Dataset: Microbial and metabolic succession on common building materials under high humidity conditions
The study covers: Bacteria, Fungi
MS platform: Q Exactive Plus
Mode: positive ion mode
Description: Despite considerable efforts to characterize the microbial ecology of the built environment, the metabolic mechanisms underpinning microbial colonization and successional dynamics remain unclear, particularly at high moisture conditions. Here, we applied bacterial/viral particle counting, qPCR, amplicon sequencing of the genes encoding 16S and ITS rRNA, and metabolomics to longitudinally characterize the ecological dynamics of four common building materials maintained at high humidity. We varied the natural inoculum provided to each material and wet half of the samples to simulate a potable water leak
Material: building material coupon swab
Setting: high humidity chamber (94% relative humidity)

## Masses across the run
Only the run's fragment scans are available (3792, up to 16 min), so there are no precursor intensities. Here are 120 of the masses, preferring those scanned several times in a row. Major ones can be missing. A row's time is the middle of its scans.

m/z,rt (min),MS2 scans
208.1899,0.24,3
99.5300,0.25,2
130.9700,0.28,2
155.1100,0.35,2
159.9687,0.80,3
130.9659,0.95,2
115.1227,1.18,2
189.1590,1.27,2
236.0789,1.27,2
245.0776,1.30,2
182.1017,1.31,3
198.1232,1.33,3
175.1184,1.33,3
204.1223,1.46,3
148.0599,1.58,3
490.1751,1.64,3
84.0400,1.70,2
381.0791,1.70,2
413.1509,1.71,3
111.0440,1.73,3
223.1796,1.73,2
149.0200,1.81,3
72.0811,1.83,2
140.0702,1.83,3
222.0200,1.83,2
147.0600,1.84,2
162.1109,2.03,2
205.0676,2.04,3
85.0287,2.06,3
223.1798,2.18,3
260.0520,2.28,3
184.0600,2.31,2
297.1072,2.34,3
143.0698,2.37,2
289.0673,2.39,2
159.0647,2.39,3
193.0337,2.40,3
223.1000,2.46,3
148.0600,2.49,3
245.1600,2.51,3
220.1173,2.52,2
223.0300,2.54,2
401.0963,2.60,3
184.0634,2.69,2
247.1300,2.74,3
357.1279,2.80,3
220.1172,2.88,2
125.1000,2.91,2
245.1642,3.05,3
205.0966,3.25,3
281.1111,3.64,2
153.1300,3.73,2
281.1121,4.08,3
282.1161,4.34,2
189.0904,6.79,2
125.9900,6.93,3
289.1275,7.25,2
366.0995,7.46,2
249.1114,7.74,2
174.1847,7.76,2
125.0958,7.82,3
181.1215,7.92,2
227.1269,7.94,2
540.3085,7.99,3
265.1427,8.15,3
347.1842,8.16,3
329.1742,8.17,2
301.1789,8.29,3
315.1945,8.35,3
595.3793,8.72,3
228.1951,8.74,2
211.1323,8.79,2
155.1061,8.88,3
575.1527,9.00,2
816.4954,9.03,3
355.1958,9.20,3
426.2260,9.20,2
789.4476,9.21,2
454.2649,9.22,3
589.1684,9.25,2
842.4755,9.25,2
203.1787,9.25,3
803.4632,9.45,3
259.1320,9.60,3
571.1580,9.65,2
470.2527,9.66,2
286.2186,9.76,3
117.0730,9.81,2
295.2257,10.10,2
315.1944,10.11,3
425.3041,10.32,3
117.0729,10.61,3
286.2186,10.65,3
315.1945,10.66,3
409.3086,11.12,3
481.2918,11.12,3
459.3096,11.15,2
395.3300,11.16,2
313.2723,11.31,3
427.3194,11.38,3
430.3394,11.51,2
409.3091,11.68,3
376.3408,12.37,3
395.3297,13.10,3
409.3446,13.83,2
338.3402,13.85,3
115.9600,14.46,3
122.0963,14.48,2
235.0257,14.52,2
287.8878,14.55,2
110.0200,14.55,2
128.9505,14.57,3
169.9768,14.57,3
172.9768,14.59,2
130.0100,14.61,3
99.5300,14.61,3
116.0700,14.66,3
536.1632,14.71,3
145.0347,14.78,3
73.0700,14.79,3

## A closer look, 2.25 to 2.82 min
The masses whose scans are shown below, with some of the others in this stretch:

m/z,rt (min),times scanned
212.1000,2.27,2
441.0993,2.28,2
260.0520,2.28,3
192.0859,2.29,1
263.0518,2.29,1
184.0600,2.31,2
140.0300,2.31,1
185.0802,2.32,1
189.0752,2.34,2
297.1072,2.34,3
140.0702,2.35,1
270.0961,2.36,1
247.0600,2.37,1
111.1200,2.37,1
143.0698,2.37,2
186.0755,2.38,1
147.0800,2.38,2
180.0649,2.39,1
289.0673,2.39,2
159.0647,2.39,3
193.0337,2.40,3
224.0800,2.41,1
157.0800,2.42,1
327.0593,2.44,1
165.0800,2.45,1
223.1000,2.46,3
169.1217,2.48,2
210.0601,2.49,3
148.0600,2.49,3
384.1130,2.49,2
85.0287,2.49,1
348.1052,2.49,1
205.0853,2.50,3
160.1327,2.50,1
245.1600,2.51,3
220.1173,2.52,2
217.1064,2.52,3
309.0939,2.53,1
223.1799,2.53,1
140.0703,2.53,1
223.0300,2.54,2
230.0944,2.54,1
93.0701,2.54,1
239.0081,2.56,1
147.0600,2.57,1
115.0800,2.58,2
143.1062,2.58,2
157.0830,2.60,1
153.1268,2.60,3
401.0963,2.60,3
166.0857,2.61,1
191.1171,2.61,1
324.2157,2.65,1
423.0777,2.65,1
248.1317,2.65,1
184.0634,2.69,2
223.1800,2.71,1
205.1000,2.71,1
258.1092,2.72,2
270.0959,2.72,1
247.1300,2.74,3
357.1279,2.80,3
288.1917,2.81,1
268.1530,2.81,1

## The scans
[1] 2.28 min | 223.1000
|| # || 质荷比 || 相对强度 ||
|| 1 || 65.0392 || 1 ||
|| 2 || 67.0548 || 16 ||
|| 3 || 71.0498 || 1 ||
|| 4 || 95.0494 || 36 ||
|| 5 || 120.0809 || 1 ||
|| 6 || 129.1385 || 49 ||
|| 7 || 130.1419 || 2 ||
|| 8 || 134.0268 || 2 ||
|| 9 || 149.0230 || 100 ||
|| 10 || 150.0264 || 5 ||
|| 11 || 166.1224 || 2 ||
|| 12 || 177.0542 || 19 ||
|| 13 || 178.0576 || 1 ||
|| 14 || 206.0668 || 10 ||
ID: Low-mass fragments fit 67.0548 C5H7+. Formula: undetermined. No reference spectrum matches.

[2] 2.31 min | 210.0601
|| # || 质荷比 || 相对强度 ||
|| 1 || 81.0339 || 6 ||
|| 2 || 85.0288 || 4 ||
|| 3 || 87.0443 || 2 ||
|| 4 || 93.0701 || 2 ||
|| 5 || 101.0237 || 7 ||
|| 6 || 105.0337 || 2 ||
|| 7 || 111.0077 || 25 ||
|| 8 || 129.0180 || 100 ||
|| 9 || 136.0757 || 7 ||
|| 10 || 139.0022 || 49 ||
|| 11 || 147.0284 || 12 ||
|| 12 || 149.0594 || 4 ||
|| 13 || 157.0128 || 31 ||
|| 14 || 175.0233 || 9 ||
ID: Likely Citric acid, O=C(O)CC(O)(CC(=O)O)C(=O)O (C6H8O7, [M+NH4]+). Confidence 0.82.
Structure candidates for C6H8O7 [M+NH4]+, most likely first: Citric acid, O=C(O)CC(O)(CC(=O)O)C(=O)O (0.82); other (0.18)
Annotated peaks: 81.0339: C5H5O+; 85.0288: C4H5O2+; 101.0237: C4H5O3+; 111.0077: C5H3O3+; 129.0180: C5H5O4+; 147.0284: C5H7O5+; 157.0128: C6H5O5+; 175.0233: C6H7O6+

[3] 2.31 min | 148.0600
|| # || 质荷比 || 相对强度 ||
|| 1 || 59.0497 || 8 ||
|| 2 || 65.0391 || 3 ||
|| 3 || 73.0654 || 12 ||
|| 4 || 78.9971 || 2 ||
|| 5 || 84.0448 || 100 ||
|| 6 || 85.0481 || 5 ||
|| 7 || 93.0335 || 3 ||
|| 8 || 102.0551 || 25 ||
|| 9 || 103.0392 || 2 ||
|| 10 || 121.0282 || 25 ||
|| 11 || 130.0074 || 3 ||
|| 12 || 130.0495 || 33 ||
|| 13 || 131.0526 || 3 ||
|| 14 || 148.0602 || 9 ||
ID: Neutral formula C5H9NO4 ([M+H]+); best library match glutamic acid, SMILES NC(CCC(=O)O)C(=O)O.
Annotated peaks: 84.0448: C4H6NO+; 102.0551: C4H8NO2+; 130.0495: C5H8NO3+; 148.0602: precursor

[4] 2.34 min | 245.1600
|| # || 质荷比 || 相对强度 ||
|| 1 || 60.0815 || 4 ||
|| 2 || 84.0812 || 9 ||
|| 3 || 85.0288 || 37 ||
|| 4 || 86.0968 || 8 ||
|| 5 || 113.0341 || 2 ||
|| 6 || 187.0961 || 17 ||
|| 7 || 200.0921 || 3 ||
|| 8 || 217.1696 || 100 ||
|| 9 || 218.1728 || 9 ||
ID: Low-mass fragments fit 86.0968 C5H12N+, 84.0812 C5H10N+. Formula: undetermined. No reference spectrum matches.

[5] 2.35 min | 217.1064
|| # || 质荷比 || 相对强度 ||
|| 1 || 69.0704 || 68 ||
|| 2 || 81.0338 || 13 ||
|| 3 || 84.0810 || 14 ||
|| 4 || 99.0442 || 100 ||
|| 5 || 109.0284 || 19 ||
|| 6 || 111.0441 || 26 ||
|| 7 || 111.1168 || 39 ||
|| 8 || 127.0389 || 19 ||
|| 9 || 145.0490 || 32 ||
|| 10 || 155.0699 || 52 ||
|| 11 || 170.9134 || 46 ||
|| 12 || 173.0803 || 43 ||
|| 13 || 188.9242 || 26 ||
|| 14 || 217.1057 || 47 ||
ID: C10H17O5+ fits the precursor's mass; [M+H]+ of C10H16O5. Structure not assigned.
Annotated peaks: 69.0704: C5H9+; 81.0338: C5H5O+; 99.0442: C5H7O2+; 109.0284: C6H5O2+; 111.0441: C6H7O2+; 111.1168: C8H15+; 127.0389: C6H7O3+; 145.0490: C6H9O4+; 155.0699: C8H11O3+; 173.0803: C8H13O4+; 217.1057: precursor

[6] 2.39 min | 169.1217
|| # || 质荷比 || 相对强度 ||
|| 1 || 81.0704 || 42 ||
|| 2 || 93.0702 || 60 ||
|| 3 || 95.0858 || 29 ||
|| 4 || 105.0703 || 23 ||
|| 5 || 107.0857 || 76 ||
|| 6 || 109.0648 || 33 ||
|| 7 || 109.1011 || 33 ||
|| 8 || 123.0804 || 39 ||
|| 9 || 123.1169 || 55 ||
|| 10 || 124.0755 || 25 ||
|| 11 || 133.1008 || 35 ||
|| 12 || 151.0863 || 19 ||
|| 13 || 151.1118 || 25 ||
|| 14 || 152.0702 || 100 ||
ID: Likely formula C10H16O2 ([M+H]+, ion C10H17O2+). Confidence 0.93.
Annotated peaks: 81.0704: C6H9+; 93.0702: C7H9+; 95.0858: C7H11+; 105.0703: C8H9+; 107.0857: C8H11+; 109.0648: C7H9O+; 109.1011: C8H13+; 123.0804: C8H11O+; 123.1169: C9H15+; 133.1008: C10H13+; 151.1118: C10H15O+

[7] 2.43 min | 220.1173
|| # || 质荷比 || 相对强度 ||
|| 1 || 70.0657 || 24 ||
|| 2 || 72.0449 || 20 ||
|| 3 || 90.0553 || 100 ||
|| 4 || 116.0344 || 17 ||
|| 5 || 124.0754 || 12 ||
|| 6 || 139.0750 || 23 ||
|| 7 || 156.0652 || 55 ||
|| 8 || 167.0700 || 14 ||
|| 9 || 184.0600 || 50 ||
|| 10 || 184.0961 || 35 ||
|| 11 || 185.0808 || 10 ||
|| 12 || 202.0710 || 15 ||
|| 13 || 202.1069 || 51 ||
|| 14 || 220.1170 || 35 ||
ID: The ion is C9H18NO5+. Confidence 1.00.
Annotated peaks: 70.0657: C4H8N+; 72.0449: C3H6NO+; 90.0553: C3H8NO2+; 116.0344: C4H6NO3+; 124.0754: C7H10NO+; 139.0750: C8H11O2+; 156.0652: C7H10NO3+; 167.0700: C9H11O3+; 184.0961: C9H14NO3+; 185.0808: C9H13O4+; 202.1069: C9H16NO4+; 220.1170: precursor

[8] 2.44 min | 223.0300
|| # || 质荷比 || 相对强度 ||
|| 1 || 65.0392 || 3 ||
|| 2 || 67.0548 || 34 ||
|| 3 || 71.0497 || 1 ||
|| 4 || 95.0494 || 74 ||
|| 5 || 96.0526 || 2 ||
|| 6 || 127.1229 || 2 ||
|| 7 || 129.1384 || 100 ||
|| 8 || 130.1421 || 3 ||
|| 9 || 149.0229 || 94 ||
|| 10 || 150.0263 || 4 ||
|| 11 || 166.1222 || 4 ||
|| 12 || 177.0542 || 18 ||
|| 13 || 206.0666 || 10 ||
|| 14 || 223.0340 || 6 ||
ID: Formula: undetermined. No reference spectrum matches.

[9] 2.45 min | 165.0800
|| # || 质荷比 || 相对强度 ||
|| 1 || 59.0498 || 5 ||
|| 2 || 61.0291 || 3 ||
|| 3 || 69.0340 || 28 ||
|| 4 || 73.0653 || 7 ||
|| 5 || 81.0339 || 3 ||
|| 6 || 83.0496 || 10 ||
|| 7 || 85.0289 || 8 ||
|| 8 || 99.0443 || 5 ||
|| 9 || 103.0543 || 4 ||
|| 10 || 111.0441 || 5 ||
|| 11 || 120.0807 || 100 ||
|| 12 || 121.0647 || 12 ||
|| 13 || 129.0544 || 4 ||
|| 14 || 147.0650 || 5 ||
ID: Low-mass fragments fit 121.0647 C8H9O+, 120.0807 C8H10N+, 111.0441 C6H7O2+, 73.0653 C4H9O+. Possible markers: 120.0807 (phenylalanine immonium). Formula: undetermined. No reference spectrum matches.

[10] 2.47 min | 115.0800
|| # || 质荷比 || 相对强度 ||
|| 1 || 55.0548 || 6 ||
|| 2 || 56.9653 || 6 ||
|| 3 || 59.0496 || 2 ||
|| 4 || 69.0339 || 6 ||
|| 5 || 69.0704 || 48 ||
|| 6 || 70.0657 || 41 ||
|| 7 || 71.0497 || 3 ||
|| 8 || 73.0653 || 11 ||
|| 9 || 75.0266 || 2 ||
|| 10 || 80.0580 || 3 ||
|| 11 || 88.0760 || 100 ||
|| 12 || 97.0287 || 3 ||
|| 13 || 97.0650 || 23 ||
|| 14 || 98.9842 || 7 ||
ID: Formula: undetermined. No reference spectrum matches.

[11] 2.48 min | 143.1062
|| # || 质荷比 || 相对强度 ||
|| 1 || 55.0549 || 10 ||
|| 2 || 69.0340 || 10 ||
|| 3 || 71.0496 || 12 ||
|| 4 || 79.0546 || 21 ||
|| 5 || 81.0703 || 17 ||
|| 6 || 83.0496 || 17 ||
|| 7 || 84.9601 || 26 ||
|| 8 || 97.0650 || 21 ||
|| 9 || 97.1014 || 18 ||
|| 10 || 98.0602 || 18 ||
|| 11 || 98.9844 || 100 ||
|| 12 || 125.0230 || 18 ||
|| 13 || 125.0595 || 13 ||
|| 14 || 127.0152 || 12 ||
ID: Likely formula C8H14O2 ([M+H]+, ion C8H15O2+). Some main peaks are unassigned, so the spectrum may be mixed.

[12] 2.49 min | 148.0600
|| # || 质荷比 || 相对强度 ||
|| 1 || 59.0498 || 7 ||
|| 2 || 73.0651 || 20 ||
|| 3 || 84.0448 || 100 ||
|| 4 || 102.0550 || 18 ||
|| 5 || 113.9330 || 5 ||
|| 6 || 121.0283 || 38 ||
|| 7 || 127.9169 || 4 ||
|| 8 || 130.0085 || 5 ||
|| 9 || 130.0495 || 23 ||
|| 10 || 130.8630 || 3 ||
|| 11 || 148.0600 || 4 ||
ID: Best structure, with high confidence: glutamic acid, NC(CCC(=O)O)C(=O)O (C5H9NO4, [M+H]+). Confidence 0.92. Likely class: Carboxylic acids and derivatives.
Structure candidates for C5H9NO4 [M+H]+, most likely first: glutamic acid, NC(CCC(=O)O)C(=O)O (0.92); other (0.08)
Annotated peaks: 59.0498: C3H7O+; 73.0651: C4H9O+; 84.0448: C4H6NO+; 102.0550: C4H8NO2+; 130.0495: C5H8NO3+; 148.0600: precursor

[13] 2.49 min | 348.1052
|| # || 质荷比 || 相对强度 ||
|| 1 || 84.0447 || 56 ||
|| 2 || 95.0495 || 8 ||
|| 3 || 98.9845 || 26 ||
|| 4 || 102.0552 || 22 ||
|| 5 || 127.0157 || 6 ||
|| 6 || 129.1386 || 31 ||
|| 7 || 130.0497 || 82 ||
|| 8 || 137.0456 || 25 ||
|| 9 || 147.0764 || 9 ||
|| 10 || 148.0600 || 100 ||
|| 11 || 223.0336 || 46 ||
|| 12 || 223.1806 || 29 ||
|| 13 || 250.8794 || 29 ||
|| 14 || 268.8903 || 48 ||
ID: Low-mass fragments fit 147.0764 C5H11N2O3+, 137.0456 C5H5N4O+, 130.0497 C5H8NO3+, 129.1386 C7H17N2+, 102.0552 C4H8NO2+, 95.0495 C6H7O+, 84.0447 C4H6NO+. Possible markers: 84.0447 (glutamate or glutamine fragment). Formula: undetermined. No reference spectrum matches.

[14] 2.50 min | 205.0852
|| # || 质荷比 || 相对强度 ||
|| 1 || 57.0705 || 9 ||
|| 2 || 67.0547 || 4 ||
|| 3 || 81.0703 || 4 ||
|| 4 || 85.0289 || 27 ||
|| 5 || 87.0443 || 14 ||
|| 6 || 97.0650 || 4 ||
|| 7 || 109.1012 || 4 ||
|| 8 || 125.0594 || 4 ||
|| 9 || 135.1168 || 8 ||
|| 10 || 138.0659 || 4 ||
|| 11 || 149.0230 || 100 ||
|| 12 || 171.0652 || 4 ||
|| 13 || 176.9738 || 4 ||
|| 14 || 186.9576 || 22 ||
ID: The ion is C12H13O3+. Confidence 1.00.
Structure candidates for C12H14O4 [M+H-H2O]+, most likely first: Monobutyl phthalate, CCCCOC(=O)c1ccccc1C(=O)O (0.33); Diethyl phthalate, CCOC(=O)c1ccccc1C(=O)OCC (0.06); other (0.61)
Annotated peaks: 57.0705: C4H9+; 67.0547: C5H7+; 81.0703: C6H9+; 85.0289: C4H5O2+; 87.0443: C4H7O2+; 125.0594: C7H9O2+; 149.0230: C8H5O3+

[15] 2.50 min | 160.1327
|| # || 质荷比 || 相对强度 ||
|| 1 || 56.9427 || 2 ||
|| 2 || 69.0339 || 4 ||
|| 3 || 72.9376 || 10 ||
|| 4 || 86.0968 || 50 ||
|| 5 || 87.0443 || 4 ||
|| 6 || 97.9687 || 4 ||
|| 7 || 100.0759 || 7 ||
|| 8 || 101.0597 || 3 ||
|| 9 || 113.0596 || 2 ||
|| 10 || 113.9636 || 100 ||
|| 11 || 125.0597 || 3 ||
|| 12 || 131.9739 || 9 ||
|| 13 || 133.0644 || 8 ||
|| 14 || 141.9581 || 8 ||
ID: The ion is C8H18NO2+. Some main peaks are unassigned, so the spectrum may be mixed.

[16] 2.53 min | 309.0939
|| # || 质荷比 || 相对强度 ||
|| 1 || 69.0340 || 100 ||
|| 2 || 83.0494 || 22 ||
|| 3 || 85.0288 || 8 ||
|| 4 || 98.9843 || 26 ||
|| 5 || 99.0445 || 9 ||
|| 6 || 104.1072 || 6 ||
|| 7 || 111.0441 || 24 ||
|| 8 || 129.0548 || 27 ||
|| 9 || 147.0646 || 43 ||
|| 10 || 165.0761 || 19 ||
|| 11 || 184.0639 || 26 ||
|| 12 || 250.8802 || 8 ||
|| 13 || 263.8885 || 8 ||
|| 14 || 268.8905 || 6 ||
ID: Low-mass fragments fit 129.0548 C6H9O3+, 111.0441 C6H7O2+, 104.1072 C5H14NO+, 99.0445 C5H7O2+, 85.0288 C4H5O2+, 83.0494 C5H7O+, 69.0340 C4H5O+. Formula: undetermined. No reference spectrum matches.

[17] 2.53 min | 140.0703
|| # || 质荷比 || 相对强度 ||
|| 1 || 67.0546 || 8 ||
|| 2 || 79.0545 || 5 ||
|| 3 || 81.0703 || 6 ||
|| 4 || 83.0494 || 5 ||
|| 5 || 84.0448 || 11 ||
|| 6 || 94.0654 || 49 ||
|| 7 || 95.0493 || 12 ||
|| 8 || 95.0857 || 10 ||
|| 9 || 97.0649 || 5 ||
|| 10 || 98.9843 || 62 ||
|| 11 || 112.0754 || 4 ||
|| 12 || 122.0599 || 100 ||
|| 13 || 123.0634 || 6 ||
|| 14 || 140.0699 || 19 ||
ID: The ion is C7H10NO2+. Confidence 1.00.
Annotated peaks: 67.0546: C5H7+; 79.0545: C6H7+; 81.0703: C6H9+; 83.0494: C5H7O+; 84.0448: C4H6NO+; 94.0654: C6H8N+; 95.0493: C6H7O+; 97.0649: C6H9O+; 112.0754: C6H10NO+; 122.0599: C7H8NO+; 140.0699: precursor

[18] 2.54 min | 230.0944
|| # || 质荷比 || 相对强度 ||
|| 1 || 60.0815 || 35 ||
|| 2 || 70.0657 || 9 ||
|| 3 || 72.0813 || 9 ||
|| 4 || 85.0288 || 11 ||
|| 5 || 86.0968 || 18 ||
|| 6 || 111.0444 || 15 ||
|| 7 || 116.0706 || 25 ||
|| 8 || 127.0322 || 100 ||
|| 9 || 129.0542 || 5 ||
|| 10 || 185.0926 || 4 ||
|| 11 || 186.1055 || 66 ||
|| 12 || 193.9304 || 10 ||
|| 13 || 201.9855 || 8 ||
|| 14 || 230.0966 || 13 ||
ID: The ion is C9H16N3O2S+. Confidence 1.00.
Annotated peaks: 60.0815: C3H10N+; 70.0657: C4H8N+; 72.0813: C4H10N+; 85.0288: C4H5O2+; 86.0968: C5H12N+; 111.0444: C6H7O2+; 116.0706: C5H10NO2+; 127.0322: C5H7N2S+; 186.1055: C8H16N3S+; 230.0966: precursor

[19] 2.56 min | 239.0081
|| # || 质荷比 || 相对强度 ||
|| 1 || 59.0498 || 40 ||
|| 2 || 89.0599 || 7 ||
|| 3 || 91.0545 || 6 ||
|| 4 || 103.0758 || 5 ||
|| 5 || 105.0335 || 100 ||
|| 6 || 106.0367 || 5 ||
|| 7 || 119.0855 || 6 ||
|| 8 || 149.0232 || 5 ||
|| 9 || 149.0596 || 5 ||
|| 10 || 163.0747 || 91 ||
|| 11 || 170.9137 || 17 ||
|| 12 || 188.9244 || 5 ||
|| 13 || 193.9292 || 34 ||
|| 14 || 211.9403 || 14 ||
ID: Low-mass fragments fit 59.0498 C3H7O+. Formula: undetermined. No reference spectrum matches.

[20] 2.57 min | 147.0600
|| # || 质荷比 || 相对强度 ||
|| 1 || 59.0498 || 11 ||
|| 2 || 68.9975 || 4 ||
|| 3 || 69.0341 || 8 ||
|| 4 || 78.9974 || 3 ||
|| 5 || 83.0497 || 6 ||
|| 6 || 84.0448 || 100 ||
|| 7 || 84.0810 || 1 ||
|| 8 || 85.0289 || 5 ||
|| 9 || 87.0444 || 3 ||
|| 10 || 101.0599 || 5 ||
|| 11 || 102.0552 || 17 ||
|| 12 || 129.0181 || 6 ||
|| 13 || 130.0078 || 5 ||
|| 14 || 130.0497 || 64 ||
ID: Low-mass fragments fit 84.0448 C4H6NO+, 83.0497 C5H7O+, 69.0341 C4H5O+. Possible markers: 84.0448 (glutamate or glutamine fragment). Formula: undetermined. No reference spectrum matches.

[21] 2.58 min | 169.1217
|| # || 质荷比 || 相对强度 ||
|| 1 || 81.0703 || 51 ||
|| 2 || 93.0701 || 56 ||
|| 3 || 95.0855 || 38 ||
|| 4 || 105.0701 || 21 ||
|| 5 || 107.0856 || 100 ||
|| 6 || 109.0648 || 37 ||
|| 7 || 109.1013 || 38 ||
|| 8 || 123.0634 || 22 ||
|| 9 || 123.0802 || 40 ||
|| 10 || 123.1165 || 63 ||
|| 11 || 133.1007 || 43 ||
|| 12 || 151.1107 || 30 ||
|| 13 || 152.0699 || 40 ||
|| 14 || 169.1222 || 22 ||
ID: Likely formula C10H16O2 ([M+H]+, ion C10H17O2+). Confidence 0.94.
Annotated peaks: 81.0703: C6H9+; 93.0701: C7H9+; 95.0855: C7H11+; 105.0701: C8H9+; 107.0856: C8H11+; 109.0648: C7H9O+; 109.1013: C8H13+; 123.0802: C8H11O+; 123.1165: C9H15+; 133.1007: C10H13+; 151.1107: C10H15O+; 169.1222: precursor

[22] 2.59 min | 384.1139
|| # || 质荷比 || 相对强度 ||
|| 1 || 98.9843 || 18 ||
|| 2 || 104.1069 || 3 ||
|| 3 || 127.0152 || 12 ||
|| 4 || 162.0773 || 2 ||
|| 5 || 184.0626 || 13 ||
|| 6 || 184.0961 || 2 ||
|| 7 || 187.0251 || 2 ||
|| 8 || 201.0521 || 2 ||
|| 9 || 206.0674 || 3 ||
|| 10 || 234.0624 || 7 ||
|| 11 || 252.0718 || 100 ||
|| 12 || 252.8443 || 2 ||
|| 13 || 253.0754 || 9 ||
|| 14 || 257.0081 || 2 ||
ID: [M+H]+ of C14H17N5O8; best candidate, uncertain: S-N6-succinyladenosine, O=C(O)CC(Nc1ncnc2c1ncn2C1OC(CO)C(O)C1O)C(=O)O. Confidence 0.68.
Structure candidates for C14H17N5O8 [M+H]+, most likely first: S-N6-succinyladenosine, O=C(O)CC(Nc1ncnc2c1ncn2C1OC(CO)C(O)C1O)C(=O)O (0.68); other (0.32)
Annotated peaks: 234.0624: C9H8N5O3+

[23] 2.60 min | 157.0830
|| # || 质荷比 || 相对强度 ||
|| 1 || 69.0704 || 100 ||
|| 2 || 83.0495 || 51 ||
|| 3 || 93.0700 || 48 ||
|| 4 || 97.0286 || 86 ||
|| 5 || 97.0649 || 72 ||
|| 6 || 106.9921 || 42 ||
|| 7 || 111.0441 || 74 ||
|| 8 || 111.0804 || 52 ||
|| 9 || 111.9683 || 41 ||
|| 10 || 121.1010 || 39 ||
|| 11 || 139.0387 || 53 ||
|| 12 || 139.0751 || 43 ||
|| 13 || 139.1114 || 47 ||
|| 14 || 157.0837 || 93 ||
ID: Low-mass fragments fit 111.0441 C6H7O2+, 97.0286 C5H5O2+, 83.0495 C5H7O+. Formula: undetermined. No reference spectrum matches.

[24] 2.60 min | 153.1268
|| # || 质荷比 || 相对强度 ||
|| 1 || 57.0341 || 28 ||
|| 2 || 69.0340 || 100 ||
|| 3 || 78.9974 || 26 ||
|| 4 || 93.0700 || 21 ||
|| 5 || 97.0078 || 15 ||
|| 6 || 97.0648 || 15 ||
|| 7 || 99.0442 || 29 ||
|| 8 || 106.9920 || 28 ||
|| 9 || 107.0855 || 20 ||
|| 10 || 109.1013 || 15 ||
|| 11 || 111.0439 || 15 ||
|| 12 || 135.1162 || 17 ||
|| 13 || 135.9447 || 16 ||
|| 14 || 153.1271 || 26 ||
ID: The ion is C10H17O+. Confidence 1.00.
Annotated peaks: 57.0341: C3H5O+; 69.0340: C4H5O+; 93.0700: C7H9+; 97.0648: C6H9O+; 107.0855: C8H11+; 109.1013: C8H13+; 135.1162: C10H15+; 153.1271: precursor

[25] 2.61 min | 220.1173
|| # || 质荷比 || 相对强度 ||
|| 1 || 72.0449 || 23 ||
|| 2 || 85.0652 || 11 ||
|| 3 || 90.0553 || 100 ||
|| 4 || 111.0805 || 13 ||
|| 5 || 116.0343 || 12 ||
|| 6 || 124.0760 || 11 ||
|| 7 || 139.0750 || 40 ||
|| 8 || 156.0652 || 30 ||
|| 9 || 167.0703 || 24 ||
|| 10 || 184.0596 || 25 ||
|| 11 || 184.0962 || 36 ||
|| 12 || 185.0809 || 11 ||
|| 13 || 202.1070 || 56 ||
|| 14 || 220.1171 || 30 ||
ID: The ion is C9H18NO5+. Confidence 1.00.
Annotated peaks: 72.0449: C3H6NO+; 85.0652: C5H9O+; 90.0553: C3H8NO2+; 111.0805: C7H11O+; 116.0343: C4H6NO3+; 124.0760: C7H10NO+; 139.0750: C8H11O2+; 156.0652: C7H10NO3+; 167.0703: C9H11O3+; 184.0962: C9H14NO3+; 185.0809: C9H13O4+; 202.1070: C9H16NO4+; 220.1171: precursor

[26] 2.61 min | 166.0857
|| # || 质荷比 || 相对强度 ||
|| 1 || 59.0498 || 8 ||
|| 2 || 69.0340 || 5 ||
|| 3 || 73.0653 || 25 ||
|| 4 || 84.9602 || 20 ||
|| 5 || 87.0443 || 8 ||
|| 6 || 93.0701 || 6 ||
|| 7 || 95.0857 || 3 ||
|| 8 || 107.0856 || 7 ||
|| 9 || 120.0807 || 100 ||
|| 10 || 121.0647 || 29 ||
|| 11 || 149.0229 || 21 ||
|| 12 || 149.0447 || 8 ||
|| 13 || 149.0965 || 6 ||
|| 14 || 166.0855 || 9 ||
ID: Likely Phenylalanine, NC(Cc1ccccc1)C(=O)O (C9H11NO2, [M+H]+). Confidence 0.84.
Structure candidates for C9H11NO2 [M+H]+, most likely first: Phenylalanine, NC(Cc1ccccc1)C(=O)O (0.84); other (0.16)
Annotated peaks: 59.0498: C3H7O+; 69.0340: C4H5O+; 73.0653: C4H9O+; 87.0443: C4H7O2+; 93.0701: C7H9+; 107.0856: C8H11+; 120.0807: C8H10N+ phenylalanine immonium; 121.0647: C8H9O+; 166.0855: precursor

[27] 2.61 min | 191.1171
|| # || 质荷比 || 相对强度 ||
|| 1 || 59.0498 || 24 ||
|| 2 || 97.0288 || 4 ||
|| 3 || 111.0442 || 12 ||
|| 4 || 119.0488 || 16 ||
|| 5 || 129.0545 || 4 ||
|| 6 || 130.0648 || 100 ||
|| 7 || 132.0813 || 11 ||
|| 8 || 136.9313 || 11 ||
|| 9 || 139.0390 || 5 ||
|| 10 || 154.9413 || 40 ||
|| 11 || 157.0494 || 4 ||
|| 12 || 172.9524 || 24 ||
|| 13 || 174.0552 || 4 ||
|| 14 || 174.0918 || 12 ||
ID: Ion formula probably C11H15N2O+. Confidence 0.82. Likely class: Indoles and derivatives. This scan alone may not settle the call.
Structure candidates for C11H14N2O [M+H]+, most likely first: Tryptophanol, NC(CO)Cc1c[nH]c2ccccc12 (0.11); other (0.89)
Annotated peaks: 59.0498: C3H7O+; 119.0488: C8H7O+; 130.0648: C9H8N+; 132.0813: C9H10N+; 174.0918: C11H12NO+

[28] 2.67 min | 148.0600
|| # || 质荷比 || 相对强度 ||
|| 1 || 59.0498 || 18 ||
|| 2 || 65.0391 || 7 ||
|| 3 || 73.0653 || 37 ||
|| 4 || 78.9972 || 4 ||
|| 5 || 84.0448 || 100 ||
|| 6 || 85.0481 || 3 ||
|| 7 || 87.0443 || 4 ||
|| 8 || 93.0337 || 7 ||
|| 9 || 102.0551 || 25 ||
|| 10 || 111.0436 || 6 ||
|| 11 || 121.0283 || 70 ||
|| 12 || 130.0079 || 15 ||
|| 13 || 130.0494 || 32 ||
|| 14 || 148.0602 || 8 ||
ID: Best structure, with high confidence: glutamic acid, NC(CCC(=O)O)C(=O)O (C5H9NO4, [M+H]+). Confidence 0.91.
Structure candidates for C5H9NO4 [M+H]+, most likely first: glutamic acid, NC(CCC(=O)O)C(=O)O (0.91); other (0.09)
Annotated peaks: 59.0498: C3H7O+; 73.0653: C4H9O+; 84.0448: C4H6NO+; 87.0443: C4H7O2+; 102.0551: C4H8NO2+; 130.0494: C5H8NO3+; 148.0602: precursor

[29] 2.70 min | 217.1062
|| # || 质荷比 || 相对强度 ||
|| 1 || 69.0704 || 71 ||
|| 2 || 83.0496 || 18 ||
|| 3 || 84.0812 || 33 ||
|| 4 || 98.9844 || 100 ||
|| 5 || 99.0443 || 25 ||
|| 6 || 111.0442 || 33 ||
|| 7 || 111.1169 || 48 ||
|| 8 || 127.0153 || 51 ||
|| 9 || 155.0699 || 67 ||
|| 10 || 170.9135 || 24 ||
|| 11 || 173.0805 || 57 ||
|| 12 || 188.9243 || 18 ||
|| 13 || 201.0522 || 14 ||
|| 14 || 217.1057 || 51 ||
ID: Low-mass fragments fit 155.0699 C8H11O3+, 111.1169 C8H15+, 111.0442 C6H7O2+, 99.0443 C5H7O2+, 84.0812 C5H10N+, 83.0496 C5H7O+, 69.0704 C5H9+. Possible markers: 84.0812 (lysine or pipecolate immonium). Formula: undetermined. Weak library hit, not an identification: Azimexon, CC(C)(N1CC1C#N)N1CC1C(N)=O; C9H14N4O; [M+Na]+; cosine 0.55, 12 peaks.

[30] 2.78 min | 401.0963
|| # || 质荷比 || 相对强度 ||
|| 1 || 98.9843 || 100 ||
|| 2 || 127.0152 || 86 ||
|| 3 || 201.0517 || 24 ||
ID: Ion formula probably C10H27O12P2+. Confidence 0.81.
Annotated peaks: 98.9843: H4O4P+; 127.0152: C2H8O4P+; 201.0517: C5H14O6P+

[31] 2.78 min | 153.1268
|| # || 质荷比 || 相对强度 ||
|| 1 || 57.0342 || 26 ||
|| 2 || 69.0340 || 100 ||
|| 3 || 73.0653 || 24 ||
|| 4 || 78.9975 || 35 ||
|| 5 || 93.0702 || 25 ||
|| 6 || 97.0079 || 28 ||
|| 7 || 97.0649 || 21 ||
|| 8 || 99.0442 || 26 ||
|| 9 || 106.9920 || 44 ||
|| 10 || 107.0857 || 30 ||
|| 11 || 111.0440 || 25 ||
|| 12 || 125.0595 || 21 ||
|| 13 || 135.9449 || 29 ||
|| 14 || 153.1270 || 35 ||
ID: The ion is C10H17O+. Possibly formed in the source. Confidence 1.00.
Annotated peaks: 57.0342: C3H5O+; 69.0340: C4H5O+; 73.0653: C4H9O+; 93.0702: C7H9+; 97.0649: C6H9O+; 107.0857: C8H11+; 153.1270: precursor

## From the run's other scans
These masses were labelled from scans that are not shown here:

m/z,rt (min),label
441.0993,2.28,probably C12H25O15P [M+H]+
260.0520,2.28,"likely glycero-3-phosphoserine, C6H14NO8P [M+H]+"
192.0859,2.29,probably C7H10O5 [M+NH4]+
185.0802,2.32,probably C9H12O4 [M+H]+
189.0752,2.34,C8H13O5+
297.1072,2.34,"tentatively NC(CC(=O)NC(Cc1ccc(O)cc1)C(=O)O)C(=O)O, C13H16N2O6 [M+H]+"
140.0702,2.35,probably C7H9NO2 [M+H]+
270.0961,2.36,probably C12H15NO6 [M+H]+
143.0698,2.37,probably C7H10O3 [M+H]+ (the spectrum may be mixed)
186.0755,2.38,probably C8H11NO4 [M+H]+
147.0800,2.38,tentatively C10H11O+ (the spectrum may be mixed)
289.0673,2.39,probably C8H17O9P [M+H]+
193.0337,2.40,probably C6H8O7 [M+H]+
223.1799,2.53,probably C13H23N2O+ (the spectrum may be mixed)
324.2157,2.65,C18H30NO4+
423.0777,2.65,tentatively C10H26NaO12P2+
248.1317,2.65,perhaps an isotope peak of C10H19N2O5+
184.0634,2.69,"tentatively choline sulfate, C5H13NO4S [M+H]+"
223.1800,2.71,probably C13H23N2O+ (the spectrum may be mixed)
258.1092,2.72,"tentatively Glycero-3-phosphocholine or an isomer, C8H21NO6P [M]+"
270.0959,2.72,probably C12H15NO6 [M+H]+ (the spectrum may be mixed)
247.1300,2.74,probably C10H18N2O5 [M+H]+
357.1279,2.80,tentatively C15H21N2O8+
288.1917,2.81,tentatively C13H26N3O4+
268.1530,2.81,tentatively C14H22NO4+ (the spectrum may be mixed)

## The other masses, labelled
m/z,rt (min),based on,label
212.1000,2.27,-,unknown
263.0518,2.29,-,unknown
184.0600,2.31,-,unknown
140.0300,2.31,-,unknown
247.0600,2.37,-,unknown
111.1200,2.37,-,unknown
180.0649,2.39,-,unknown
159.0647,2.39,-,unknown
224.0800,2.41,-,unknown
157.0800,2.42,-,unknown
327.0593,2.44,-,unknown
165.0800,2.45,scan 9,unknown
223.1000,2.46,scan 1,unknown
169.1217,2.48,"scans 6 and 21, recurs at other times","probably C10H16O2 [M+H]+ (perhaps background, or a peak's tail)"
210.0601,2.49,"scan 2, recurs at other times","likely Citric acid, C6H8O7 [M+NH4]+ (perhaps background, or a peak's tail)"
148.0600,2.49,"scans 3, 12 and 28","putatively glutamic acid, C5H9NO4 [M+H]+"
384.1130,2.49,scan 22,"tentatively S-N6-succinyladenosine, C14H17N5O8 [M+H]+"
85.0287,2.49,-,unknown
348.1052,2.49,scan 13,unknown
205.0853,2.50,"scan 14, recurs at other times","C12H13O3+ (perhaps background, or a peak's tail)"
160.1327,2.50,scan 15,probably C8H18NO2+ (the spectrum may be mixed)
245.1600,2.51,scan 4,unknown
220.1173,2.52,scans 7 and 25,C9H18NO5+
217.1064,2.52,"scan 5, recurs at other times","probably C10H16O5 [M+H]+ (perhaps background, or a peak's tail)"
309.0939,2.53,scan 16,unknown
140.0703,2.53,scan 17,C7H10NO2+
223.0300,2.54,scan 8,unknown
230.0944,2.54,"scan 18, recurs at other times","C9H16N3O2S+ (perhaps background, or a peak's tail)"
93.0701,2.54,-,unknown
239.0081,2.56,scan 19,unknown
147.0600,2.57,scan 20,unknown
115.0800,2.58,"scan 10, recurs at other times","unknown (perhaps background, or a peak's tail)"
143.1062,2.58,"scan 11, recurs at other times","probably C8H14O2 [M+H]+ (the spectrum may be mixed) (perhaps background, or a peak's tail)"
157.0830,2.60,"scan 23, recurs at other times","unknown (perhaps background, or a peak's tail)"
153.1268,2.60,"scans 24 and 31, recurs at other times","C10H17O+ (perhaps background, or a peak's tail)"
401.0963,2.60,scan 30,tentatively C10H27O12P2+
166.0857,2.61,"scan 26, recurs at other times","likely Phenylalanine, C9H11NO2 [M+H]+ (perhaps background, or a peak's tail)"
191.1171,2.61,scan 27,tentatively C11H15N2O+
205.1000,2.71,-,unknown